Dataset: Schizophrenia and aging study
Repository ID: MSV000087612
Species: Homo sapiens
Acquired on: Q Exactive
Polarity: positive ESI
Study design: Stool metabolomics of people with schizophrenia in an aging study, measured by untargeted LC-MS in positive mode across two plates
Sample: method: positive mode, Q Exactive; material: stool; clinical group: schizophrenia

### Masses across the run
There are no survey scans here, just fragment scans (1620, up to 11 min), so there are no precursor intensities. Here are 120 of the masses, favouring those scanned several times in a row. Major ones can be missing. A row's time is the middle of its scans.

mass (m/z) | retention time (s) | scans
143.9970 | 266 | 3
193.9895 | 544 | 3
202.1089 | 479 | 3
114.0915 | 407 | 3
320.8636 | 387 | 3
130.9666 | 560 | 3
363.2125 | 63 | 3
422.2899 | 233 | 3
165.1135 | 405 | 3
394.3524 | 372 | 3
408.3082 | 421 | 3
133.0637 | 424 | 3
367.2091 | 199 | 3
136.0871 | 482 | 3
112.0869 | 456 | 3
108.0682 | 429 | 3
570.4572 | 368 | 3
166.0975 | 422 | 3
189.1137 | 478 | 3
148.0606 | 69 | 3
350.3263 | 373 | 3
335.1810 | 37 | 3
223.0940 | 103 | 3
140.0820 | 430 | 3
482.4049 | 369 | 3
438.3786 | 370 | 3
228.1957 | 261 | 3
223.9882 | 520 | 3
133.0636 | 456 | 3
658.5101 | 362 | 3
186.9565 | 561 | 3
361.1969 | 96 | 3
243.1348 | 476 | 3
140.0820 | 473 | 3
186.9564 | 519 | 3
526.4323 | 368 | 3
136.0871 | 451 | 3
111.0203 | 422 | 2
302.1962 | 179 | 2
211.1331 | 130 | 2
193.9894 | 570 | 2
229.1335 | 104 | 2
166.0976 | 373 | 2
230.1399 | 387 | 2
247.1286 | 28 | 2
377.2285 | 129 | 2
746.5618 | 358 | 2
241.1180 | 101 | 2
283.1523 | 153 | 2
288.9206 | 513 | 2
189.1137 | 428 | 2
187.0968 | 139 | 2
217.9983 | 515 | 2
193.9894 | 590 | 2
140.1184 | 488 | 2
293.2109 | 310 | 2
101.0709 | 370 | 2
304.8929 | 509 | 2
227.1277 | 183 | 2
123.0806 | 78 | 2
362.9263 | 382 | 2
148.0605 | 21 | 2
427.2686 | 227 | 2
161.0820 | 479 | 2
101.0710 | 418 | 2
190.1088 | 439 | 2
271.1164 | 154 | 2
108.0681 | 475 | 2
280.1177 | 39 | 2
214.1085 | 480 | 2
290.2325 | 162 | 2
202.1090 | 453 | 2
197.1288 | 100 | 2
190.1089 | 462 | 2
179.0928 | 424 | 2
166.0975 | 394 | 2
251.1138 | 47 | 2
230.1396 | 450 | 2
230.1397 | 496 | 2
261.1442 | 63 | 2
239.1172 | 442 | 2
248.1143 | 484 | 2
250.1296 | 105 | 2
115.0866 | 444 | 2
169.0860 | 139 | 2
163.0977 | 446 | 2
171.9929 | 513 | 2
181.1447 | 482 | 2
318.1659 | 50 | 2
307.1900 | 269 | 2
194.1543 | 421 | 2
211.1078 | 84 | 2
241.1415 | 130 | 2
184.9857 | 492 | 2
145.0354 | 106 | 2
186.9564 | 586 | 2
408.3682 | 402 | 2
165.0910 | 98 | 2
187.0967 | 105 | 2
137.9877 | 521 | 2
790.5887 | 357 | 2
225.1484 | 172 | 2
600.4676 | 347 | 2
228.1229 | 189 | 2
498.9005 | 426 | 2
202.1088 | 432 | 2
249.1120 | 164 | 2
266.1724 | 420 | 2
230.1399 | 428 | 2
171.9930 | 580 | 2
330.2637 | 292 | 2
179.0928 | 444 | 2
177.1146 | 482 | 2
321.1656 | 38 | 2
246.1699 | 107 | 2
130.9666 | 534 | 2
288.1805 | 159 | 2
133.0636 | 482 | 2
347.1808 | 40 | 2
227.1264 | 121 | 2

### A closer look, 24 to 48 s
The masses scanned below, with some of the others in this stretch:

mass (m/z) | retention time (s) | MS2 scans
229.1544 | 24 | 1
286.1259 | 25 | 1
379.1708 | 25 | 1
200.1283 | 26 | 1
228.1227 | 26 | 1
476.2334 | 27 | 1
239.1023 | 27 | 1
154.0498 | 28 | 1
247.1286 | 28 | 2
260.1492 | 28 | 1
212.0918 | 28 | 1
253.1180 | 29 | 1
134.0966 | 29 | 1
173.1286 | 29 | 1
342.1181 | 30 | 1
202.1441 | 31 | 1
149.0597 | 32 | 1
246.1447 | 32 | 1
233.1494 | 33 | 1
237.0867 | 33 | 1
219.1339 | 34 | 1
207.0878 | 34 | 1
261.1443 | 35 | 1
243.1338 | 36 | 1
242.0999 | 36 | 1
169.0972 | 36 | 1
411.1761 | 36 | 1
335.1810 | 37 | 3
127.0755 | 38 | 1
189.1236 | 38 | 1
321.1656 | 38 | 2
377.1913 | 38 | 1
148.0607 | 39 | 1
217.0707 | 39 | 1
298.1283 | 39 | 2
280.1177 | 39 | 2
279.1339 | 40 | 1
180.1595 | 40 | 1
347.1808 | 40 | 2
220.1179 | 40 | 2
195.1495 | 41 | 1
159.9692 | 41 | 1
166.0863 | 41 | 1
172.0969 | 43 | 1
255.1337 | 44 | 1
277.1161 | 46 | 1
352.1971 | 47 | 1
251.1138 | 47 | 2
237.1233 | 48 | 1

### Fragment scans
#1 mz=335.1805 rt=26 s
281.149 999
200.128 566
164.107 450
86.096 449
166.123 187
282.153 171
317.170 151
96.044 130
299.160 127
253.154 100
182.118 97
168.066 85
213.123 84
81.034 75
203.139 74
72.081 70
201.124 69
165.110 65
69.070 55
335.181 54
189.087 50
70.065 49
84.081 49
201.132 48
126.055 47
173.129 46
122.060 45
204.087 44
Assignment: Ion formula probably C14H27N2O7+. A better scan would help confirm this.
Annotated peaks: 335.181 C14H27N2O7+ (precursor); 317.170 C14H25N2O6+ (H2O lost); 299.160 C14H23N2O5+ (2 H2O lost); 281.149 C14H21N2O4+ (3 H2O lost); 253.154 C13H21N2O3+; 213.123 C10H17N2O3+; 204.087 C8H14NO5+; 203.139 C9H19N2O3+; 201.124 C9H17N2O3+; 200.128 C10H18NO3+; 189.087 C7H13N2O4+; 182.118 C10H16NO2+; 173.129 C8H17N2O2+; 168.066 C8H10NO3+; 166.123 C10H16NO+; 164.107 C10H14NO+; 126.055 C6H8NO2+; 122.060 C7H8NO+; 96.044 C5H6NO+; 86.096 C5H12N+; 84.081 C5H10N+; 81.034 C5H5O+; 72.081 C4H10N+; 70.065 C4H8N+; 69.070 C5H9+

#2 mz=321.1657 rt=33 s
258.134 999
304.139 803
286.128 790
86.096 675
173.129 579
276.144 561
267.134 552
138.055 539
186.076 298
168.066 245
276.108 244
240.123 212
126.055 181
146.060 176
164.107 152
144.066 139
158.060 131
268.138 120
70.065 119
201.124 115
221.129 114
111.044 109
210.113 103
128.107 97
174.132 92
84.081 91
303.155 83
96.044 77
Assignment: Ion C13H25N2O7+, likely [M+H]+ of C13H24N2O7; structure open.
Annotated peaks: 304.139 C13H22NO7+ (NH3 lost); 303.155 C13H23N2O6+ (H2O lost); 286.128 C13H20NO6+ (H2O + NH3 lost); 276.144 C12H22NO6+ (CH3NO lost); 276.108 C11H18NO7+ (C2H7N lost); 267.134 C13H19N2O4+ (3 H2O lost); 258.134 C12H20NO5+ (CH5NO2 lost); 240.123 C12H18NO4+; 221.129 C12H17N2O2+; 210.113 C11H16NO3+; 201.124 C9H17N2O3+; 186.076 C8H12NO4+; 173.129 C8H17N2O2+; 168.066 C8H10NO3+; 164.107 C10H14NO+; 158.060 C10H8NO+; 146.060 C9H8NO+; 144.066 C6H10NO3+; 138.055 C7H8NO2+; 128.107 C7H14NO+; 126.055 C6H8NO2+; 111.044 C6H7O2+; 96.044 C5H6NO+; 86.096 C5H12N+; 84.081 C5H10N+; 70.065 C4H8N+

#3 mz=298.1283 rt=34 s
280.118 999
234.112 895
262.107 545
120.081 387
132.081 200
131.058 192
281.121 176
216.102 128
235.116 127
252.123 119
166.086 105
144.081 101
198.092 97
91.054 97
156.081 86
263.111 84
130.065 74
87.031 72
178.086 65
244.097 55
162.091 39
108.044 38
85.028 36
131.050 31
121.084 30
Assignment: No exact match. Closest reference: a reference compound, O=CC(NC(Cc1ccccc1)C(=O)O)C(O)C(O)C(O)CO ([M+H]+ 328.1391), shifted by -30.0106 (-CH2O). So [M+H]+ of C14H19NO6. The scaffold is a hypothesis.
Annotated peaks: 280.118 C14H18NO5+ (H2O lost); 262.107 C14H16NO4+ (2 H2O lost); 252.123 C13H18NO4+ (CH2O2 lost); 244.097 C14H14NO3+ (3 H2O lost); 234.112 C13H16NO3+ (CH2O2 + H2O lost); 216.102 C13H14NO2+; 198.092 C13H12NO+; 178.086 C10H12NO2+; 166.086 C9H12NO2+; 162.091 C10H12NO+; 156.081 C11H10N+; 144.081 C10H10N+; 132.081 C9H10N+; 131.050 C9H7O+; 130.065 C9H8N+; 120.081 C8H10N+; 91.054 C7H7+; 85.028 C4H5O2+

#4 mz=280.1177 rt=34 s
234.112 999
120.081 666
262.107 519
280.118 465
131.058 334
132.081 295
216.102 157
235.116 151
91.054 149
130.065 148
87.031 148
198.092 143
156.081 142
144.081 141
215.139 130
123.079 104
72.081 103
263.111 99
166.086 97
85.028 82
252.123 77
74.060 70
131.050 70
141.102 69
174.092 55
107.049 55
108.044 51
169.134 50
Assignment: Appears at about the same time as scan 3, and the two masses fit one molecule, C14H19NO6, as [M+H]+ there and [M+H-H2O]+ here. That would make the ion C14H18NO5+.
Annotated peaks: 280.118 C14H18NO5+ (precursor); 262.107 C14H16NO4+ (H2O lost); 252.123 C13H18NO4+ (CO lost); 234.112 C13H16NO3+ (CH2O2 lost); 216.102 C13H14NO2+ (CH2O2 + H2O lost); 198.092 C13H12NO+; 174.092 C11H12NO+; 166.086 C9H12NO2+; 156.081 C11H10N+; 144.081 C10H10N+; 132.081 C9H10N+; 131.050 C9H7O+; 130.065 C9H8N+; 120.081 C8H10N+; 108.044 C6H6NO+; 107.049 C7H7O+; 91.054 C7H7+; 85.028 C4H5O2+; 74.060 C3H8NO+; 72.081 C4H10N+

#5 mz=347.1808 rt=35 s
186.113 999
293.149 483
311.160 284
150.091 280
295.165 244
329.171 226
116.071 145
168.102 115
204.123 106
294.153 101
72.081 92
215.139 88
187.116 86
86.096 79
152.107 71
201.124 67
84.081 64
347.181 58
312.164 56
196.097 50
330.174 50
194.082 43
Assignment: Ion C15H27N2O7+, likely [M+H]+ of C15H26N2O7; structure open. Class: Carboxylic acids and derivatives.
Annotated peaks: 347.181 C15H27N2O7+ (precursor); 329.171 C15H25N2O6+ (H2O lost); 311.160 C15H23N2O5+ (2 H2O lost); 293.149 C15H21N2O4+ (3 H2O lost); 215.139 C10H19N2O3+; 204.123 C9H18NO4+; 201.124 C9H17N2O3+; 196.097 C10H14NO3+; 186.113 C9H16NO3+; 168.102 C9H14NO2+; 152.107 C9H14NO+; 150.091 C9H12NO+; 116.071 C5H10NO2+; 86.096 C5H12N+; 84.081 C5H10N+; 72.081 C4H10N+

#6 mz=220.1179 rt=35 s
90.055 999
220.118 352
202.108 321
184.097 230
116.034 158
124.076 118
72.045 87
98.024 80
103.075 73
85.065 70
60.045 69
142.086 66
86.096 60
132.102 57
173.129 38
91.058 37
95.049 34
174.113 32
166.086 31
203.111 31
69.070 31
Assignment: Putatively pantothenic acid (C9H17NO5, [M+H]+): CC(C)(CO)C(O)C(=O)NCCC(=O)O. (Organic oxygen compounds > Organooxygen compounds).
Annotated peaks: 220.118 C9H18NO5+ (precursor); 202.108 C9H16NO4+ (H2O lost); 184.097 C9H14NO3+ (2 H2O lost); 174.113 C8H16NO3+ (CH2O2 lost); 166.086 C9H12NO2+ (3 H2O lost); 142.086 C7H12NO2+ (C2H6O3 lost); 124.076 C7H10NO+; 116.034 C4H6NO3+ from *C(=O)NCCC(=O)O; 103.075 C5H11O2+ from *C(O)C(C)(C)CO; 98.024 C4H4NO2+; 95.049 C6H7O+; 90.055 C3H8NO2+; 86.096 C5H12N+; 85.065 C5H9O+; 72.045 C3H6NO+; 69.070 C5H9+

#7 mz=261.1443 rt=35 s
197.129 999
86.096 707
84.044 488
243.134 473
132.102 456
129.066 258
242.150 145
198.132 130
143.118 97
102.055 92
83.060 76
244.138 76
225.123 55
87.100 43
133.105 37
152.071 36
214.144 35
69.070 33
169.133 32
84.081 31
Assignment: Ion C11H21N2O5+, likely [M+H]+ of C11H20N2O5; structure open. Class: Carboxylic acids and derivatives.
Candidates for C11H20N2O5 [M+H]+, with the chance of each: glutamylisoleucine, CCC(C)C(NC(=O)C(N)CCC(=O)O)C(=O)O 43%; Glu-Leu, CC(C)CC(NC(=O)C(N)CCC(=O)O)C(=O)O 3%; gamma-Glu-Ile, CCC(C)C(NC(=O)CCC(N)C(=O)O)C(=O)O 3%; none of these 51%
Annotated peaks: 243.134 C11H19N2O4+ (H2O lost); 225.123 C11H17N2O3+ (2 H2O lost); 197.129 C10H17N2O2+ (CH2O2 + H2O lost); 143.118 C7H15N2O+; 132.102 C6H14NO2+; 129.066 C5H9N2O2+; 102.055 C4H8NO2+; 86.096 C5H12N+; 84.044 C4H6NO+; 83.060 C4H7N2+

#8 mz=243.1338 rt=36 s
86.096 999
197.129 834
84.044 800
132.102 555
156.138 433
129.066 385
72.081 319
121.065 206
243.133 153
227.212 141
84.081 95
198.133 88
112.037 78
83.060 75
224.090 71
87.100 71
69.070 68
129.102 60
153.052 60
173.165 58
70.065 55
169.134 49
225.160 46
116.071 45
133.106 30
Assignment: Comes out with scan 7, and together they fit one molecule, C11H20N2O5, as [M+H]+ there and [M+H-H2O]+ here. So this ion is probably C11H19N2O4+.
Annotated peaks: 243.133 C11H19N2O4+ (precursor); 197.129 C10H17N2O2+ (CH2O2 lost); 169.134 C9H17N2O+ (C2H2O3 lost); 156.138 C9H18NO+ (C2HNO3 lost); 132.102 C6H14NO2+; 129.102 C6H13N2O+; 129.066 C5H9N2O2+; 121.065 C8H9O+; 116.071 C5H10NO2+; 86.096 C5H12N+; 84.081 C5H10N+; 84.044 C4H6NO+; 83.060 C4H7N2+; 72.081 C4H10N+; 70.065 C4H8N+; 69.070 C5H9+

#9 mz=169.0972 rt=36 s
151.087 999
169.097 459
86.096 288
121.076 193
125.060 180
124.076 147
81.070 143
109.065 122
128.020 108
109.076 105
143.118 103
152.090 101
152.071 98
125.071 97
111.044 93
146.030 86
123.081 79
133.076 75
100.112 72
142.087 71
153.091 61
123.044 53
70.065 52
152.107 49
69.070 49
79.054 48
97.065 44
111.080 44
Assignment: Ion C8H13N2O2+, likely [M+H]+ of C8H12N2O2; structure open. Class: Diazines.
Candidates for C8H12N2O2 [M+H]+, with the chance of each: 2-[5-(2-hydroxyethyl)pyrazin-2-yl]ethanol, OCCc1cnc(CCO)cn1 10%; none of these 90%
Annotated peaks: 169.097 C8H13N2O2+ (precursor); 152.071 C8H10NO2+ (NH3 lost); 151.087 C8H11N2O+ (H2O lost); 142.087 C7H12NO2+ (HCN lost); 133.076 C8H9N2+ (2 H2O lost); 125.071 C6H9N2O+ (C2H4O lost); 125.060 C7H9O2+ (CH4N2 lost); 124.076 C7H10NO+ (CH3NO lost); 123.044 C7H7O2+ (CH6N2 lost); 121.076 C7H9N2+ (CH4O2 lost); 111.080 C7H11O+ (CH2N2O lost); 111.044 C6H7O2+ (C2H6N2 lost); 109.076 C6H9N2+ (C2H4O2 lost); 109.065 C7H9O+ (CH4N2O lost); 97.065 C6H9O+ (C2H4N2O lost); 86.096 C5H12N+ (C3HNO2 lost); 81.070 C6H9+ (C2H4N2O2 lost); 79.054 C6H7+ (C2H6N2O2 lost); 70.065 C4H8N+ (C4H5NO2 lost); 69.070 C5H9+

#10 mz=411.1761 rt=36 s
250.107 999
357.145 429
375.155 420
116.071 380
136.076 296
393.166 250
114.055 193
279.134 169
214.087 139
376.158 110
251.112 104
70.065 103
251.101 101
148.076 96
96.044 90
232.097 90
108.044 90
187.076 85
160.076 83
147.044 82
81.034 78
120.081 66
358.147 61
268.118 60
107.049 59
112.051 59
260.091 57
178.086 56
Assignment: Ion formula probably C19H27N2O8+.
Candidates for C19H26N2O8 [M+H]+, with the chance of each: O=C(O)C1CCCN1C(=O)C(Cc1ccc(O)cc1)NCC1(O)OCC(O)C1O (in silico) 15%; none of these 85%
Annotated peaks: 393.166 C19H25N2O7+ (H2O lost); 375.155 C19H23N2O6+ (2 H2O lost); 357.145 C19H21N2O5+ (3 H2O lost); 279.134 C14H19N2O4+; 268.118 C13H18NO5+; 260.091 C14H14NO4+; 250.107 C13H16NO4+; 232.097 C13H14NO3+; 214.087 C13H12NO2+; 187.076 C12H11O2+; 178.086 C10H12NO2+; 160.076 C10H10NO+; 148.076 C9H10NO+; 147.044 C9H7O2+; 136.076 C8H10NO+; 120.081 C8H10N+; 116.071 C5H10NO2+; 114.055 C5H8NO2+; 108.044 C6H6NO+; 107.049 C7H7O+; 96.044 C5H6NO+; 81.034 C5H5O+; 70.065 C4H8N+

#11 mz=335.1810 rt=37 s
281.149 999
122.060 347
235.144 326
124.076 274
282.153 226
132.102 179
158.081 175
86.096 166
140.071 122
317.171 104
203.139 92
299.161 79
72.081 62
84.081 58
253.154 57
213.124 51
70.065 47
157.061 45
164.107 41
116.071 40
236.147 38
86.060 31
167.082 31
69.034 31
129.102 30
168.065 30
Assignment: Ion C14H27N2O7+, likely [M+H]+ of C14H26N2O7; structure open.
Annotated peaks: 317.171 C14H25N2O6+ (H2O lost); 299.161 C14H23N2O5+ (2 H2O lost); 281.149 C14H21N2O4+ (3 H2O lost); 253.154 C13H21N2O3+; 235.144 C13H19N2O2+; 213.124 C10H17N2O3+; 203.139 C9H19N2O3+; 164.107 C10H14NO+; 158.081 C7H12NO3+; 157.061 C6H9N2O3+; 140.071 C7H10NO2+; 132.102 C6H14NO2+; 124.076 C7H10NO+; 122.060 C7H8NO+; 86.096 C5H12N+; 84.081 C5H10N+; 72.081 C4H10N+; 70.065 C4H8N+

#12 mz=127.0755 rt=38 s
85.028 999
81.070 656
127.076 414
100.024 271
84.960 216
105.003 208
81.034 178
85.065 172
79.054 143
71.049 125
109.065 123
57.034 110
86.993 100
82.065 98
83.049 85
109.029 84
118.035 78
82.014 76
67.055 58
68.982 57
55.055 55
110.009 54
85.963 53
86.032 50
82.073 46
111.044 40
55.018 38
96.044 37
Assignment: Composition C7H11O2+; not identified further.
Annotated peaks: 127.076 C7H11O2+ (precursor); 109.065 C7H9O+ (H2O lost); 85.065 C5H9O+ (C2H2O lost); 85.028 C4H5O2+ (C3H6 lost); 83.049 C5H7O+ (C2H4O lost); 81.070 C6H9+ (CH2O2 lost); 81.034 C5H5O+ (C2H6O lost); 79.054 C6H7+ (CH4O2 lost); 71.049 C4H7O+ (C3H4O lost); 67.055 C5H7+ (C2H4O2 lost); 57.034 C3H5O+ (C4H6O lost); 55.055 C4H7+ (C3H4O2 lost)

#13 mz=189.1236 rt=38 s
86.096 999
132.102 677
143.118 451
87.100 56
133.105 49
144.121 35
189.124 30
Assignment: Ion C8H17N2O3+, likely [M+H]+ of C8H16N2O3; structure open. Class: Carboxylic acids and derivatives.
Candidates for C8H16N2O3 [M+H]+, with the chance of each: Gly-Ile, CCC(C)C(NC(=O)CN)C(=O)O 15%; Gly-Leu, CC(C)CC(NC(=O)CN)C(=O)O 12%; none of these 73%
Annotated peaks: 189.124 C8H17N2O3+ (precursor); 143.118 C7H15N2O+ (CH2O2 lost); 132.102 C6H14NO2+ (C2H3NO lost); 86.096 C5H12N+

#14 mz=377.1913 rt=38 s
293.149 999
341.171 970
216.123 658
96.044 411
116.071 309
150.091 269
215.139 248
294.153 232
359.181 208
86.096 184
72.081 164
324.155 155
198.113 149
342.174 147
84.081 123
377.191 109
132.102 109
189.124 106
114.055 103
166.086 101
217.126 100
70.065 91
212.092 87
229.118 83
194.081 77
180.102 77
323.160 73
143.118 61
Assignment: Ion C16H29N2O8+, likely [M+H]+ of C16H28N2O8; structure open. Class: Carboxylic acids and derivatives.
Candidates for C16H28N2O8 [M+H]+, with the chance of each: CC(C)C(NCC(=O)C(O)C(O)C(O)CO)C(=O)N1CCCC1C(=O)O (in silico) 9%; CC(C)C(NCC1(O)OC(CO)C(O)C1O)C(=O)N1CCCC1C(=O)O (in silico) 5%; none of these 86%
Annotated peaks: 377.191 C16H29N2O8+ (precursor); 359.181 C16H27N2O7+ (H2O lost); 341.171 C16H25N2O6+ (2 H2O lost); 323.160 C16H23N2O5+ (3 H2O lost); 293.149 C15H21N2O4+; 229.118 C10H17N2O4+; 216.123 C10H18NO4+; 215.139 C10H19N2O3+; 212.092 C10H14NO4+; 198.113 C10H16NO3+; 194.081 C10H12NO3+; 189.124 C8H17N2O3+; 180.102 C10H14NO2+; 166.086 C9H12NO2+; 150.091 C9H12NO+; 143.118 C7H15N2O+; 132.102 C6H14NO2+; 116.071 C5H10NO2+; 114.055 C5H8NO2+; 96.044 C5H6NO+; 86.096 C5H12N+; 84.081 C5H10N+; 72.081 C4H10N+; 70.065 C4H8N+

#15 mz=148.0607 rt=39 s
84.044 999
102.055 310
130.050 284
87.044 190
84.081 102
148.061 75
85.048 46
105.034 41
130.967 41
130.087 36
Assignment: [M+H]+, C5H9NO4, O=C(O)CCC(N)C(=O)O, glutamic acid [level 2]. Compound class: Organic acids and derivatives / Carboxylic acids and derivatives.
Annotated peaks: 148.061 C5H10NO4+ (precursor); 130.050 C5H8NO3+ (H2O lost); 102.055 C4H8NO2+ (CH2O2 lost); 84.044 C4H6NO+ (CH2O2 + H2O lost)

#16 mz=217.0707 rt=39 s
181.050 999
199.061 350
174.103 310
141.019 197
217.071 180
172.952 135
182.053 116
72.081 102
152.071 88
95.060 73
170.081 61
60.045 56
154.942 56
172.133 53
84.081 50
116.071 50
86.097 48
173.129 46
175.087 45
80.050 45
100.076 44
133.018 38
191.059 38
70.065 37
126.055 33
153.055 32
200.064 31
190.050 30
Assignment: Ion C9H13O6+, likely [M+H]+ of C9H12O6; structure open. A better scan would help confirm this.
Candidates for C9H12O6 [M+H]+, with the chance of each: CC1(C)OC2=C(O1)C(C(O)CO)OC2=O 7%; O=C1OC(C(O)CO)C2=C1OCCCO2 4%; none of these 89%
Annotated peaks: 217.071 C9H13O6+ (precursor); 199.061 C9H11O5+ (H2O lost); 181.050 C9H9O4+ (2 H2O lost); 141.019 C6H5O4+ (C3H8O2 lost)

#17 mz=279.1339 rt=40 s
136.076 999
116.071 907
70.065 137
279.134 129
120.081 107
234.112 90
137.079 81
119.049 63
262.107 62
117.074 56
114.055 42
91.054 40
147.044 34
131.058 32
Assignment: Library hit: tyrosyl-proline; C14H18N2O4; [M+H]+; NC(Cc1ccc(O)cc1)C(=O)N1CCCC1C(=O)O. Class: Carboxylic acids and derivatives.
Annotated peaks: 279.134 C14H19N2O4+ (precursor); 262.107 C14H16NO4+ (NH3 lost); 234.112 C13H16NO3+ (CH3NO lost); 147.044 C9H7O2+; 136.076 C8H10NO+ tyrosine immonium; 120.081 C8H10N+ phenylalanine immonium; 119.049 C8H7O+; 116.071 C5H10NO2+ from *N1CCCC1C(=O)O; 114.055 C5H8NO2+ from *N1CCCC1C(=O)O; 91.054 C7H7+ benzyl/tropylium; 70.065 C4H8N+ pyrrolinium (proline/pyrrolidine immonium)

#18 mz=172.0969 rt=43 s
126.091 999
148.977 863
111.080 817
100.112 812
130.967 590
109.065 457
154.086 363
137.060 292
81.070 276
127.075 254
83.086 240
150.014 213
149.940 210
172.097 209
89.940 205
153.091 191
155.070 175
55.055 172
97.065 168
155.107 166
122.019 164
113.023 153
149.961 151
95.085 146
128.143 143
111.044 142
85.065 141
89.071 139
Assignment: Composition C8H14NO3+; not identified further.
Annotated peaks: 172.097 C8H14NO3+ (precursor); 155.070 C8H11O3+ (NH3 lost); 154.086 C8H12NO2+ (H2O lost); 137.060 C8H9O2+ (H2O + NH3 lost); 127.075 C7H11O2+ (CH3NO lost); 126.091 C7H12NO+ (CH2O2 lost); 113.023 C5H5O3+ (C3H9N lost); 111.080 C7H11O+ (CH3NO2 lost); 111.044 C6H7O2+ (C2H7NO lost); 109.065 C7H9O+ (CH5NO2 lost); 100.112 C6H14N+ (C2O3 lost); 97.065 C6H9O+ (C2H5NO2 lost); 95.085 C7H11+ (CH3NO3 lost); 85.065 C5H9O+ (C3H5NO2 lost); 83.086 C6H11+ (C2H3NO3 lost); 81.070 C6H9+ (C2H5NO3 lost); 55.055 C4H7+

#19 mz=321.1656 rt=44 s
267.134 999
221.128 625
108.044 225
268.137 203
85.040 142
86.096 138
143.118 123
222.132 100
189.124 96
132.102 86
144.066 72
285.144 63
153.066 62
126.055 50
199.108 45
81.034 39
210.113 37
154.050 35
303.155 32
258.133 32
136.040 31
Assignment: Ion C13H25N2O7+, likely [M+H]+ of C13H24N2O7; structure open.
Annotated peaks: 285.144 C13H21N2O5+ (2 H2O lost); 267.134 C13H19N2O4+ (3 H2O lost); 221.128 C12H17N2O2+; 199.108 C9H15N2O3+; 189.124 C8H17N2O3+; 153.066 C7H9N2O2+; 144.066 C6H10NO3+; 143.118 C7H15N2O+; 132.102 C6H14NO2+; 126.055 C6H8NO2+; 108.044 C6H6NO+; 86.096 C5H12N+; 85.040 C3H5N2O+

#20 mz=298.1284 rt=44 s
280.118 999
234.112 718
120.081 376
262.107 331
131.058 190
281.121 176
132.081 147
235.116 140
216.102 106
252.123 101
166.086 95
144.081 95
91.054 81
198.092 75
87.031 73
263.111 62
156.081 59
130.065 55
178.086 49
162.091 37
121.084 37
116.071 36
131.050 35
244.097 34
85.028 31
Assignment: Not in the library, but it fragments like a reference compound (O=CC(NC(Cc1ccccc1)C(=O)O)C(O)C(O)C(O)CO) offset by -30.0106 = -CH2O. Likely C14H19NO6, observed as [M+H]+. Treat the relationship as a lead only.
Annotated peaks: 280.118 C14H18NO5+ (H2O lost); 262.107 C14H16NO4+ (2 H2O lost); 252.123 C13H18NO4+ (CH2O2 lost); 244.097 C14H14NO3+ (3 H2O lost); 234.112 C13H16NO3+ (CH2O2 + H2O lost); 216.102 C13H14NO2+; 198.092 C13H12NO+; 178.086 C10H12NO2+; 166.086 C9H12NO2+; 162.091 C10H12NO+; 156.081 C11H10N+; 144.081 C10H10N+; 132.081 C9H10N+; 131.050 C9H7O+; 130.065 C9H8N+; 120.081 C8H10N+; 91.054 C7H7+; 85.028 C4H5O2+

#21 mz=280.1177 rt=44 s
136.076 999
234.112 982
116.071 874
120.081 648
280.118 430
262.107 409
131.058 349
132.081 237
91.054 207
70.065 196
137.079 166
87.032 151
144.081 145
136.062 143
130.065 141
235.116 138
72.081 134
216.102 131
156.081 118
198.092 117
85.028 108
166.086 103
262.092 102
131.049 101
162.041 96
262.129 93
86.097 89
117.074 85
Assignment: Appears at about the same time as scan 3, and the two masses fit one molecule, C14H19NO6, as [M+H]+ there and [M+H-H2O]+ here. So this ion is probably C14H18NO5+.
Annotated peaks: 280.118 C14H18NO5+ (precursor); 262.107 C14H16NO4+ (H2O lost); 234.112 C13H16NO3+ (CH2O2 lost); 216.102 C13H14NO2+ (CH2O2 + H2O lost); 198.092 C13H12NO+; 166.086 C9H12NO2+; 156.081 C11H10N+; 144.081 C10H10N+; 136.076 C8H10NO+; 132.081 C9H10N+; 131.049 C9H7O+; 130.065 C9H8N+; 120.081 C8H10N+; 116.071 C5H10NO2+; 91.054 C7H7+; 86.097 C5H12N+; 85.028 C4H5O2+; 72.081 C4H10N+; 70.065 C4H8N+

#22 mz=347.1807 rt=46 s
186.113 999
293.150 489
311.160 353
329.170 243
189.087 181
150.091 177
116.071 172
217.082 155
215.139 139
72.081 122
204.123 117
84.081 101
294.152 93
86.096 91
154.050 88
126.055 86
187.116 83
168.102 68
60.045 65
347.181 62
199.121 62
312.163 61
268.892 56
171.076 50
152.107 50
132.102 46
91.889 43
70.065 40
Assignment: Ion C15H27N2O7+, likely [M+H]+ of C15H26N2O7; structure open.
Annotated peaks: 347.181 C15H27N2O7+ (precursor); 311.160 C15H23N2O5+ (2 H2O lost); 293.150 C15H21N2O4+ (3 H2O lost); 217.082 C8H13N2O5+; 215.139 C10H19N2O3+; 204.123 C9H18NO4+; 189.087 C7H13N2O4+; 186.113 C9H16NO3+; 171.076 C7H11N2O3+; 168.102 C9H14NO2+; 154.050 C7H8NO3+; 152.107 C9H14NO+; 150.091 C9H12NO+; 132.102 C6H14NO2+; 126.055 C6H8NO2+; 116.071 C5H10NO2+; 86.096 C5H12N+; 84.081 C5H10N+; 72.081 C4H10N+; 70.065 C4H8N+; 60.045 C2H6NO+

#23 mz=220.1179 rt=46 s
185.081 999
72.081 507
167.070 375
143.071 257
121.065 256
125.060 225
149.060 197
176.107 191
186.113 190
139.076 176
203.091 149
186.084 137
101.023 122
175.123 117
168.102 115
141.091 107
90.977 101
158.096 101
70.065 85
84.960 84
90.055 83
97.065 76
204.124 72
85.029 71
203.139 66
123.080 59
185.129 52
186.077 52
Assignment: Composition C9H18NO5+; not identified further.
Annotated peaks: 203.091 C9H15O5+ (NH3 lost); 186.077 C8H12NO4+; 185.081 C9H13O4+ (H2O + NH3 lost); 167.070 C9H11O3+ (2 H2O + NH3 lost); 149.060 C9H9O2+; 143.071 C7H11O3+ (C2H7NO2 lost); 141.091 C8H13O2+ (CH5NO3 lost); 139.076 C8H11O2+; 125.060 C7H9O2+; 123.080 C8H11O+; 121.065 C8H9O+; 101.023 C4H5O3+; 97.065 C6H9O+; 85.029 C4H5O2+

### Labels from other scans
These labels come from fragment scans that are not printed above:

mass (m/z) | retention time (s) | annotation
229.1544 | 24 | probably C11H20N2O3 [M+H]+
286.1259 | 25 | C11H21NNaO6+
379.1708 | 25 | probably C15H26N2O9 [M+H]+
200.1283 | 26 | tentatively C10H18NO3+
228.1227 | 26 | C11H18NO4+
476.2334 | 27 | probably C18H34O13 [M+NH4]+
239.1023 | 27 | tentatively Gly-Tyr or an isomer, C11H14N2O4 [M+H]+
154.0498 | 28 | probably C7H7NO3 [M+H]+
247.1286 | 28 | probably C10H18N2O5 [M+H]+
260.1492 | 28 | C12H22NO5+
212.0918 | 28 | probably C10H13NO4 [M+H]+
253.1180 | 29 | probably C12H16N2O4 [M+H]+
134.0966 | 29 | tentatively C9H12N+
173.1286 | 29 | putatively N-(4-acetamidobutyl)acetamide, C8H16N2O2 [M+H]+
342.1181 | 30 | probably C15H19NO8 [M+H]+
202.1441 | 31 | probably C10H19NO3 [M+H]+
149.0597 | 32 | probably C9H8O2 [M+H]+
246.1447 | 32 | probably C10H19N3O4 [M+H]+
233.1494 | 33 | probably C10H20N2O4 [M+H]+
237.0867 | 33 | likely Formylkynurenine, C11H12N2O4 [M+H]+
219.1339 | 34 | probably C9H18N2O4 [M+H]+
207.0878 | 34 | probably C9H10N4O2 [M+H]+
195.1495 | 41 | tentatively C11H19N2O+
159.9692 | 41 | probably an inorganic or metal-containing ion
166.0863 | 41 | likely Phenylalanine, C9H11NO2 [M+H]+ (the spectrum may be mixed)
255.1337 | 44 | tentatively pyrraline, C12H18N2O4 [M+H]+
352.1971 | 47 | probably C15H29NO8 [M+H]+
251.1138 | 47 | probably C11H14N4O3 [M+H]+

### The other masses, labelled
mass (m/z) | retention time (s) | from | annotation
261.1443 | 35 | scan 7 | probably C11H20N2O5 [M+H]+
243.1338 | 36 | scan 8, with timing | probably [M+H-H2O]+ of the molecule that gives 261.1443 (C11H20N2O5)
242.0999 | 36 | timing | probably [M+Na]+ of the molecule that gives 220.1179 (putatively pantothenic acid)
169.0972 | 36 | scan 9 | probably C8H12N2O2 [M+H]+
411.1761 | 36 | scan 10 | tentatively C19H27N2O8+
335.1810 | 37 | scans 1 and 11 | probably C14H26N2O7 [M+H]+
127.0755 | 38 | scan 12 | C7H11O2+
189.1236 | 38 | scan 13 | probably C8H16N2O3 [M+H]+
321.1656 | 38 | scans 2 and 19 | probably C13H24N2O7 [M+H]+
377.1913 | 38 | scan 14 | probably C16H28N2O8 [M+H]+
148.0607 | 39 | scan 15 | putatively glutamic acid, C5H9NO4 [M+H]+
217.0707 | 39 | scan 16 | probably C9H12O6 [M+H]+
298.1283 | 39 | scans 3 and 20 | probably C14H19NO6 [M+H]+
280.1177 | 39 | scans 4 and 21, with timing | probably [M+H-H2O]+ of the molecule that gives 298.1283 (C14H19NO6)
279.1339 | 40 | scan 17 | putatively tyrosyl-proline, C14H18N2O4 [M+H]+
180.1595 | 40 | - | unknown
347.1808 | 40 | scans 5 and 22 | probably C15H26N2O7 [M+H]+
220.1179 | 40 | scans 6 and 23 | putatively pantothenic acid, C9H17NO5 [M+H]+
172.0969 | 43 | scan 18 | C8H14NO3+
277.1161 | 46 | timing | probably [M+Na]+ of the molecule that gives 255.1337 (tentatively pyrraline)
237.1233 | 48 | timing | probably [M+H-H2O]+ of the molecule that gives 255.1337 (tentatively pyrraline)

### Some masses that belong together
- At 35 s, 2 masses probably come from one molecule, C11H20N2O5: 261.1443 [M+H]+ and 243.1338 [M+H-H2O]+.
- At 39 s, 2 masses probably come from one molecule, C14H19NO6: 298.1283 [M+H]+ and 280.1177 [M+H-H2O]+.
- At 40 s, 2 masses probably come from one molecule, putatively pantothenic acid (C9H17NO5): 220.1179 [M+H]+ and 242.0999 [M+Na]+.
- At 44 s, 3 masses probably come from one molecule, tentatively pyrraline (C12H18N2O4): 255.1337 [M+H]+, 277.1161 [M+Na]+ and 237.1233 [M+H-H2O]+.